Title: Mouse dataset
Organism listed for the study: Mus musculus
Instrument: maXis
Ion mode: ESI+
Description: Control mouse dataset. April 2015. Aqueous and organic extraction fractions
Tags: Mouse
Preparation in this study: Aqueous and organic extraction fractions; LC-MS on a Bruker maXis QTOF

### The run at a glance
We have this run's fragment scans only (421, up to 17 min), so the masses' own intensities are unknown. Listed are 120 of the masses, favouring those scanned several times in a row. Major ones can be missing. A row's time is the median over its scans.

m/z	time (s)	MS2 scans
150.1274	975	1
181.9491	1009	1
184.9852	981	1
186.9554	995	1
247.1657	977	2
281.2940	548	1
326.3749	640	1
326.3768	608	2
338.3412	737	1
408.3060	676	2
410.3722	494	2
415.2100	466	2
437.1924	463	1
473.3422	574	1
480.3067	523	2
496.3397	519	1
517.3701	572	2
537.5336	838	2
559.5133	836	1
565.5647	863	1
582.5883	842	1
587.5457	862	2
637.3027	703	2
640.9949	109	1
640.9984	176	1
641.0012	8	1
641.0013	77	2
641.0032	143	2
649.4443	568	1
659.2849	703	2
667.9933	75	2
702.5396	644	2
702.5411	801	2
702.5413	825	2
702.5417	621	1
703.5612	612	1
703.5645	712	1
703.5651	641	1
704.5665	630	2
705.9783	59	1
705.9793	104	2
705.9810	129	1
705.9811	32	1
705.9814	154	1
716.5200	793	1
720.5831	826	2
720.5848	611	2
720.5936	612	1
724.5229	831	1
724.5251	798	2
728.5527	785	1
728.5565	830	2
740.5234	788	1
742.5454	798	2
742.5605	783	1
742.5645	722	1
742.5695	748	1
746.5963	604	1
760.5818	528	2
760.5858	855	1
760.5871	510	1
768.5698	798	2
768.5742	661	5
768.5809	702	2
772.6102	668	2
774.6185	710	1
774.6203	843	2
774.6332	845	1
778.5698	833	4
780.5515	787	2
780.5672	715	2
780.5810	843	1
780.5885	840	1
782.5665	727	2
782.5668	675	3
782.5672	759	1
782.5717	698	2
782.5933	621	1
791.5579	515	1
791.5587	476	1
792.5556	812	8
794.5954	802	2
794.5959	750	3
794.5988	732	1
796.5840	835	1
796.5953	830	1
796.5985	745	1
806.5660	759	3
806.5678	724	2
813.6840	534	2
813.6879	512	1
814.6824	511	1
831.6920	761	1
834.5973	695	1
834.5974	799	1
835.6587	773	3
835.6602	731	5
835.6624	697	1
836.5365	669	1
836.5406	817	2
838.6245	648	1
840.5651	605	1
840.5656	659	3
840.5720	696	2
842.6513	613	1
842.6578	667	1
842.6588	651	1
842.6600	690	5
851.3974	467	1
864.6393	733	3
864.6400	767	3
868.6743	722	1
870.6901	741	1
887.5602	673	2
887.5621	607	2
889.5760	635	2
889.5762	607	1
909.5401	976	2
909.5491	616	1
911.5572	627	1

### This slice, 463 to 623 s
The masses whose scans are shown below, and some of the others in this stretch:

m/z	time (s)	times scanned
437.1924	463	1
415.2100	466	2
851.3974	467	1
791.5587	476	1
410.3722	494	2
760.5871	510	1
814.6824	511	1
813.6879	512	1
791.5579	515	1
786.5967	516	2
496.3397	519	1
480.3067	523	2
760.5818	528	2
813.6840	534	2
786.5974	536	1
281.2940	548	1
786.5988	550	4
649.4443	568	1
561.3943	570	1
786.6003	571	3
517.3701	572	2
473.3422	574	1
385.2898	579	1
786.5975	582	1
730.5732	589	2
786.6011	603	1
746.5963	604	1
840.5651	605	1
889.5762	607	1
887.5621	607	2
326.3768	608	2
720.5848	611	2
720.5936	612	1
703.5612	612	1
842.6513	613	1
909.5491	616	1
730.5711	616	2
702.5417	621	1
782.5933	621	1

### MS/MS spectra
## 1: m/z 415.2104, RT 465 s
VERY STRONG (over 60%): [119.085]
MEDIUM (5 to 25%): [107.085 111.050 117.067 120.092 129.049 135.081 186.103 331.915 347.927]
Best ion formula, uncertain: C22H32NaO6+.
Assigned peaks:
- 107.085 C8H11+
- 119.085 C9H11+
- 135.081 C9H11O+
Ranked candidates for C22H32O6 [M+Na]+:
- CC(=O)OCC(=CC(=O)O)CCC1C(C=O)=CC(O)C2C(C)(C)CCCC12C 21%
- none of these 79%

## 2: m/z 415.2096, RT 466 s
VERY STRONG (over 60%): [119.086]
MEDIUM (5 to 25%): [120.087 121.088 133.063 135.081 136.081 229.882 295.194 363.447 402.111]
Best ion formula, uncertain: C24H31O6+.
Assigned peaks:
- 119.086 C9H11+
- 133.063 C9H9O+
- 135.081 C9H11O+

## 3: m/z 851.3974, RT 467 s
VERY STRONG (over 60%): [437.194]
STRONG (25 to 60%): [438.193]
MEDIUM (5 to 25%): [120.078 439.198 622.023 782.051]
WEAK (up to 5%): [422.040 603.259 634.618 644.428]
Best ion formula, uncertain: C48H60NaO12+. Another ion of the same compound would help confirm this.

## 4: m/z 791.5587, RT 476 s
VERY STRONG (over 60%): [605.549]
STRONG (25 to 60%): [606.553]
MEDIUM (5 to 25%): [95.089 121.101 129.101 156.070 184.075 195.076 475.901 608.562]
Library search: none. No confident formula. Small ions: 121.101 C9H13+.

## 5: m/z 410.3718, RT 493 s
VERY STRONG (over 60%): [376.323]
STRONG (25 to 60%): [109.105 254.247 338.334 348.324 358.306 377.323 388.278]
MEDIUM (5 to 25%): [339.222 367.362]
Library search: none. No confident formula.

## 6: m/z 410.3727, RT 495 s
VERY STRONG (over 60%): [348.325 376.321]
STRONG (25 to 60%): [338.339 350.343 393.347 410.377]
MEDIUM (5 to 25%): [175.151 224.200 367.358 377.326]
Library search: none. Ranked ion formulas (unconfirmed): C24H48N3O2+ 0.82. Top candidate: [M+H]+ of C24H47N3O2. Assuming C24H48N3O2+: assigned ions: 393.347 C24H45N2O2+, 350.343 C23H44NO+, 348.325 C23H42NO+, 338.339 C22H44NO+, 224.200 C14H26NO+. Mass differences fit NH3 to 393.347.

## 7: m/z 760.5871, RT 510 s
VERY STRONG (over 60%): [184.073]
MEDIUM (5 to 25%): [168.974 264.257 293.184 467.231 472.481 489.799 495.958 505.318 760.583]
PC 34:1, C42H82NO8P, [M+H]+; phosphatidylcholine by its class-specific fragments.
Assigned peaks:
- 293.184 C14H30O4P+
- 760.583 C42H83NO8P+ precursor

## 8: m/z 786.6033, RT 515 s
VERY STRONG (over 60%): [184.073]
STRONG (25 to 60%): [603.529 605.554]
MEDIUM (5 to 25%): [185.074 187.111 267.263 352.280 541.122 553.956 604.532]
Level 3: PC 36:2 | C44H84NO8P | [M+H]+.
Assigned peaks:
- 187.111 C13H15O+
- 605.554 C42H71NO+•

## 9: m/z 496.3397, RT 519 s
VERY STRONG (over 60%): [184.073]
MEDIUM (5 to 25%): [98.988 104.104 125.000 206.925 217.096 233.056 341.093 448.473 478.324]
Ion formula C24H51NO7P+; adduct and structure open. Class: Glycerophospholipids.
Assigned peaks:
- 125.000 C2H6O4P+
- 233.056 C9H14O5P+
- 478.324 C24H49NO6P+ (H2O lost)

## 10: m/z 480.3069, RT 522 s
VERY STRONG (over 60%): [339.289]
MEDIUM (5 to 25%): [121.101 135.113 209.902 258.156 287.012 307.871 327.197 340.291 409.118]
Lipid: LPE 18:1 (C23H46NO7P, [M+H]+). Double-bond position and branching are not determined.
Assigned peaks:
- 121.101 C9H13+
- 339.289 C21H39O3+

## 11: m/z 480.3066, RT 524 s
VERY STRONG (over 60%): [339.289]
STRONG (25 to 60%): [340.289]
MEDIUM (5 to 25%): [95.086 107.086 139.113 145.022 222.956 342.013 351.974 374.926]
Level 3: LPE 18:1 | C23H46NO7P | [M+H]+. Double-bond position and branching are not determined.
Assigned peaks:
- 95.086 C7H11+
- 107.086 C8H11+
- 339.289 C21H39O3+

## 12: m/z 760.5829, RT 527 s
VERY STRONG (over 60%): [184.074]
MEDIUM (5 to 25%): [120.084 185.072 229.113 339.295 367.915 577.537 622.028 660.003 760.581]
Level 3: PC 34:1 | C42H82NO8P | [M+H]+.
Assigned peaks:
- 577.537 C41H69O+
- 760.581 C42H83NO8P+ precursor

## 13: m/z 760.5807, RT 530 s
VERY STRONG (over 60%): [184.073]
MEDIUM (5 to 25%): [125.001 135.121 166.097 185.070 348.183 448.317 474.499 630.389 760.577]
[M+H]+ of PC 34:1, C42H82NO8P (rule-based lipid annotation). Sum composition; the individual chains are not resolved.
Assigned peaks:
- 448.317 C23H47NO5P+
- 474.499 C33H64N+
- 760.577 C42H83NO8P+ precursor

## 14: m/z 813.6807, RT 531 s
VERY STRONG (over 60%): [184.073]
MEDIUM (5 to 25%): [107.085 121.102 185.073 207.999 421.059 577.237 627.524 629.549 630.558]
Fragments are those of a sphingomyelin. Mass fits SM 42:2;O2, C47H93N2O6P, as [M+H]+.
Assigned peaks:
- 107.085 C8H11+
- 207.999 C5H7NO6P+
- 630.558 C37H77NO4P+

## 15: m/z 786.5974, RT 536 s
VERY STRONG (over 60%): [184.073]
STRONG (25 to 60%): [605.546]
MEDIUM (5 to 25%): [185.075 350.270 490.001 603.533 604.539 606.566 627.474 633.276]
PC 36:2, C44H84NO8P, [M+H]+; phosphatidylcholine by its class-specific fragments. Only the total of carbons and double bonds is known.
Assigned peaks:
- 350.270 C21H36NO3+
- 603.533 C39H71O4+
- 605.546 C39H73O4+
- 627.474 C36H68O6P+

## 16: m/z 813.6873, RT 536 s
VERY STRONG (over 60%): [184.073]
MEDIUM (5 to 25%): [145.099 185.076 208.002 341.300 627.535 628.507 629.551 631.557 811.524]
SM 42:2;O2, C47H93N2O6P, [M+H]+; sphingomyelin by its class-specific fragments. Only the total of carbons and double bonds is known.
Assigned peaks:
- 628.507 C36H71NO5P+

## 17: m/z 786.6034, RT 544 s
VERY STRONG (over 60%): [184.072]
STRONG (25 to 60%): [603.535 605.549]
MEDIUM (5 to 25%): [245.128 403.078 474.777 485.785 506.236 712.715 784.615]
Lipid: PC 36:2 (C44H84NO8P, [M+H]+). Sum composition; the individual chains are not resolved.
Assigned peaks:
- 245.128 C12H22O3P+
- 603.535 C39H71O4+
- 605.549 C39H73O4+

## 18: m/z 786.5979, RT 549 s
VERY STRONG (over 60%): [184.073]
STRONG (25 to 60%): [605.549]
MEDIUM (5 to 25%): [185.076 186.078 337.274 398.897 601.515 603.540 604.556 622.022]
Ion formula C44H85NO8P+; adduct and structure open. Class: Glycerophospholipids.
Assigned peaks:
- 337.274 C21H37O3+
- 601.515 C39H69O4+
- 605.549 C39H73O4+

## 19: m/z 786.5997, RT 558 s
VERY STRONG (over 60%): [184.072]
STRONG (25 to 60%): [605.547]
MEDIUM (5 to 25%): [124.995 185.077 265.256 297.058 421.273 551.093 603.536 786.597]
phosphatidylcholine; PC 36:2; C44H84NO8P; [M+H]+. Only the total of carbons and double bonds is known.
Assigned peaks:
- 605.547 C39H73O4+
- 786.597 C44H85NO8P+ precursor

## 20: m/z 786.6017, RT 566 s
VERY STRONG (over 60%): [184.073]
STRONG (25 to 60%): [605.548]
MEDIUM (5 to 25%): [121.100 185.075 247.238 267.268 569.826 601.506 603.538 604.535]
Fragments are those of a phosphatidylcholine. Mass fits PC 36:2, C44H84NO8P, as [M+H]+.
Assigned peaks:
- 121.100 C9H13+
- 267.268 C18H35O+
- 605.548 C39H73O4+

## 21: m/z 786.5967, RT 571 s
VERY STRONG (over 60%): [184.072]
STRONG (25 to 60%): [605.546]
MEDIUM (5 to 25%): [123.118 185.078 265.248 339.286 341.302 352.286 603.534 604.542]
Fragments are those of a phosphatidylcholine. Mass fits PC 36:2, C44H84NO8P, as [M+H]+. Only the total of carbons and double bonds is known.
Assigned peaks:
- 339.286 C21H39O3+
- 341.302 C21H41O3+
- 352.286 C21H38NO3+
- 603.534 C39H71O4+
- 605.546 C39H73O4+

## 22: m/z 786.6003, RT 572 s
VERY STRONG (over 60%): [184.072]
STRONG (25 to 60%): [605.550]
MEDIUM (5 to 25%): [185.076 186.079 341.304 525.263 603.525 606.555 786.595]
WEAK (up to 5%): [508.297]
Fragments are those of a phosphatidylcholine. Mass fits PC 36:2, C44H84NO8P, as [M+H]+. Sum composition; the individual chains are not resolved.
Assigned peaks:
- 341.304 C21H41O3+
- 605.550 C39H73O4+

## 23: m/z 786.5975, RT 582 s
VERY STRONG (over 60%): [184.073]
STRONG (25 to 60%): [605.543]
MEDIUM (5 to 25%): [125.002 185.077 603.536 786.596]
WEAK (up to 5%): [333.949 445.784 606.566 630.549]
Fragments are those of a phosphatidylcholine. Mass fits PC 36:2, C44H84NO8P, as [M+H]+. Only the total of carbons and double bonds is known.

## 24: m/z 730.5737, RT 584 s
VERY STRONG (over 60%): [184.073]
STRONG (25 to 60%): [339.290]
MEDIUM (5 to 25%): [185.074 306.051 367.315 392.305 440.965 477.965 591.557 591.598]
Best ion formula, uncertain: C41H81NO7P+.

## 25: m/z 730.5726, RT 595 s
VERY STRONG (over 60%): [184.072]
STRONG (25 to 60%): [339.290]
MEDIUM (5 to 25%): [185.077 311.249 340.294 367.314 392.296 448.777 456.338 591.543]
Best ion formula, uncertain: C41H81NO7P+. Class: Glycerophospholipids.
Assigned peaks:
- 591.543 C35H76O4P+

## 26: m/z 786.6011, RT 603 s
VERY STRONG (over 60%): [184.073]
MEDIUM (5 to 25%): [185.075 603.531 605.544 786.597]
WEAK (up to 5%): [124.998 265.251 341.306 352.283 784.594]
[M+H]+ of PC 36:2, C44H84NO8P (rule-based lipid annotation).
Assigned peaks:
- 124.998 C2H6O4P+
- 341.306 C21H41O3+
- 603.531 C39H71O4+

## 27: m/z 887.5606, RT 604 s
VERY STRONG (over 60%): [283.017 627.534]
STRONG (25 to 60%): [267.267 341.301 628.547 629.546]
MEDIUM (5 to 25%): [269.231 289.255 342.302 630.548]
A weak lead: PI 38:4, C47H83O13P, [M+H]+.

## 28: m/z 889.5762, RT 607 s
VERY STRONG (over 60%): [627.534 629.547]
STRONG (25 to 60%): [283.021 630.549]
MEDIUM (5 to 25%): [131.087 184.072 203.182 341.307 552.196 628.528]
Likely the lipid PI 38:3 (C47H85O13P, [M+H]+).

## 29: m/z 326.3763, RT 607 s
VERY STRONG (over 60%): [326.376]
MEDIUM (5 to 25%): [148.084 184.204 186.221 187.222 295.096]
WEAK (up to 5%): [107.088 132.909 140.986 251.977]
Tentatively Didecyl-dimethylammonium, CCCCCCCCCC[N+](C)(C)CCCCCCCCCC or a related isomer (C22H48N, [M]+).

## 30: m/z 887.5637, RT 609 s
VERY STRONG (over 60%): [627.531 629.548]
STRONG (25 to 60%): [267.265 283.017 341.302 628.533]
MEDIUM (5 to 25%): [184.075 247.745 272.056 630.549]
Likely the lipid PI 38:4 (C47H83O13P, [M+H]+).
Assigned peaks:
- 341.302 C21H41O3+
- 627.531 C41H71O4+
- 629.548 C41H73O4+

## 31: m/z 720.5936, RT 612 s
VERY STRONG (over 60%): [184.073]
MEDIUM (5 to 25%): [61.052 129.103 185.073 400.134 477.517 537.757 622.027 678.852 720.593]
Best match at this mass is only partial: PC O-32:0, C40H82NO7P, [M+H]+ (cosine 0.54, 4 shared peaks). No confident formula. Small ions: 129.103 C6H13N2O+.

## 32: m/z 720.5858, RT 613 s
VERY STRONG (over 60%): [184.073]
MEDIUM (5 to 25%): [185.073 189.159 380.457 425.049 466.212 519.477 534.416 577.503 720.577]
Best ion formula, uncertain: C40H83NO7P+. Class: Glycerophospholipids.

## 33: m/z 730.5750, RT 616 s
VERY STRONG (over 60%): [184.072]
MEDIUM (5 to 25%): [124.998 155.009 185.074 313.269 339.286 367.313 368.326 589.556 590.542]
Best ion formula, uncertain: C41H81NO7P+. Class: Glycerophospholipids.
Assigned peaks:
- 155.009 C3H8O5P+
- 339.286 C21H39O3+
- 589.556 C39H73O3+

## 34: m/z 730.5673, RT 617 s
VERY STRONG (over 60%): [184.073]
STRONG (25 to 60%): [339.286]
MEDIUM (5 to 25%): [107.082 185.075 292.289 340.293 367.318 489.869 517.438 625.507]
Best ion formula, uncertain: C41H81NO7P+.
Assigned peaks:
- 339.286 C21H39O3+
- 367.318 C23H43O3+
- 517.438 C30H62O4P+

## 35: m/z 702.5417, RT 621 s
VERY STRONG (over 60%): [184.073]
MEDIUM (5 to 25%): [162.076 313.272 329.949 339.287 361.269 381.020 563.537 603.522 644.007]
Best ion formula, uncertain: C39H77NO7P+. Class: Glycerophospholipids.
Assigned peaks:
- 162.076 C6H12NO4+
- 313.272 C19H37O3+
- 339.287 C21H39O3+
- 563.537 C37H71O3+

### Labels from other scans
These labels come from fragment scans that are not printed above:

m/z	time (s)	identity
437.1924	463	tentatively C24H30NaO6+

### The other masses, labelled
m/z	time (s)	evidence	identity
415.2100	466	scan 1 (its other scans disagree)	tentatively C22H32NaO6+
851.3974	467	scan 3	tentatively C48H60NaO12+
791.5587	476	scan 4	unassigned
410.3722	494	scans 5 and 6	unassigned
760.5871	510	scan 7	PC 34:1, C42H82NO8P [M+H]+
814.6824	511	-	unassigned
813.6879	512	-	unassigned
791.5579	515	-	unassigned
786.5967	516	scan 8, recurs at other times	PC 36:2, C44H84NO8P [M+H]+ (perhaps background, or a peak's tail)
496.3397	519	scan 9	C24H51NO7P+
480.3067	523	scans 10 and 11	LPE 18:1, C23H46NO7P [M+H]+
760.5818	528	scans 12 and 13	PC 34:1, C42H82NO8P [M+H]+
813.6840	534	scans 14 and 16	SM 42:2;O2, C47H93N2O6P [M+H]+
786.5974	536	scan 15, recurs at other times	PC 36:2, C44H84NO8P [M+H]+ (perhaps background, or a peak's tail)
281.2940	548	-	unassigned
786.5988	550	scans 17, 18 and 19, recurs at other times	PC 36:2, C44H84NO8P [M+H]+ (perhaps background, or a peak's tail)
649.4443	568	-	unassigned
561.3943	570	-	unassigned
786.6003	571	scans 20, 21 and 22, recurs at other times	PC 36:2, C44H84NO8P [M+H]+ (perhaps background, or a peak's tail)
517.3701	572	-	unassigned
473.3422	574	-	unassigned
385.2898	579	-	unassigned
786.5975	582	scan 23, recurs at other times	PC 36:2, C44H84NO8P [M+H]+ (perhaps background, or a peak's tail)
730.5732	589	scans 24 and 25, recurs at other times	tentatively C41H81NO7P+ (perhaps background, or a peak's tail)
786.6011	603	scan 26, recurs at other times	PC 36:2, C44H84NO8P [M+H]+ (perhaps background, or a peak's tail)
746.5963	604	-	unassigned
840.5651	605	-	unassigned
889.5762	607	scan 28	likely PI 38:3, C47H85O13P [M+H]+
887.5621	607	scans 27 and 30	likely PI 38:4, C47H83O13P [M+H]+
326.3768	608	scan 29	tentatively Didecyl-dimethylammonium or an isomer, C22H48N [M]+, usually a lab contaminant
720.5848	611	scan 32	tentatively C40H83NO7P+
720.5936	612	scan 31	unassigned
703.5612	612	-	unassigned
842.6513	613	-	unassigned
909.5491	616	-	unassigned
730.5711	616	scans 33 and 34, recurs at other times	tentatively C41H81NO7P+ (perhaps background, or a peak's tail)
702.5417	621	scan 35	tentatively C39H77NO7P+
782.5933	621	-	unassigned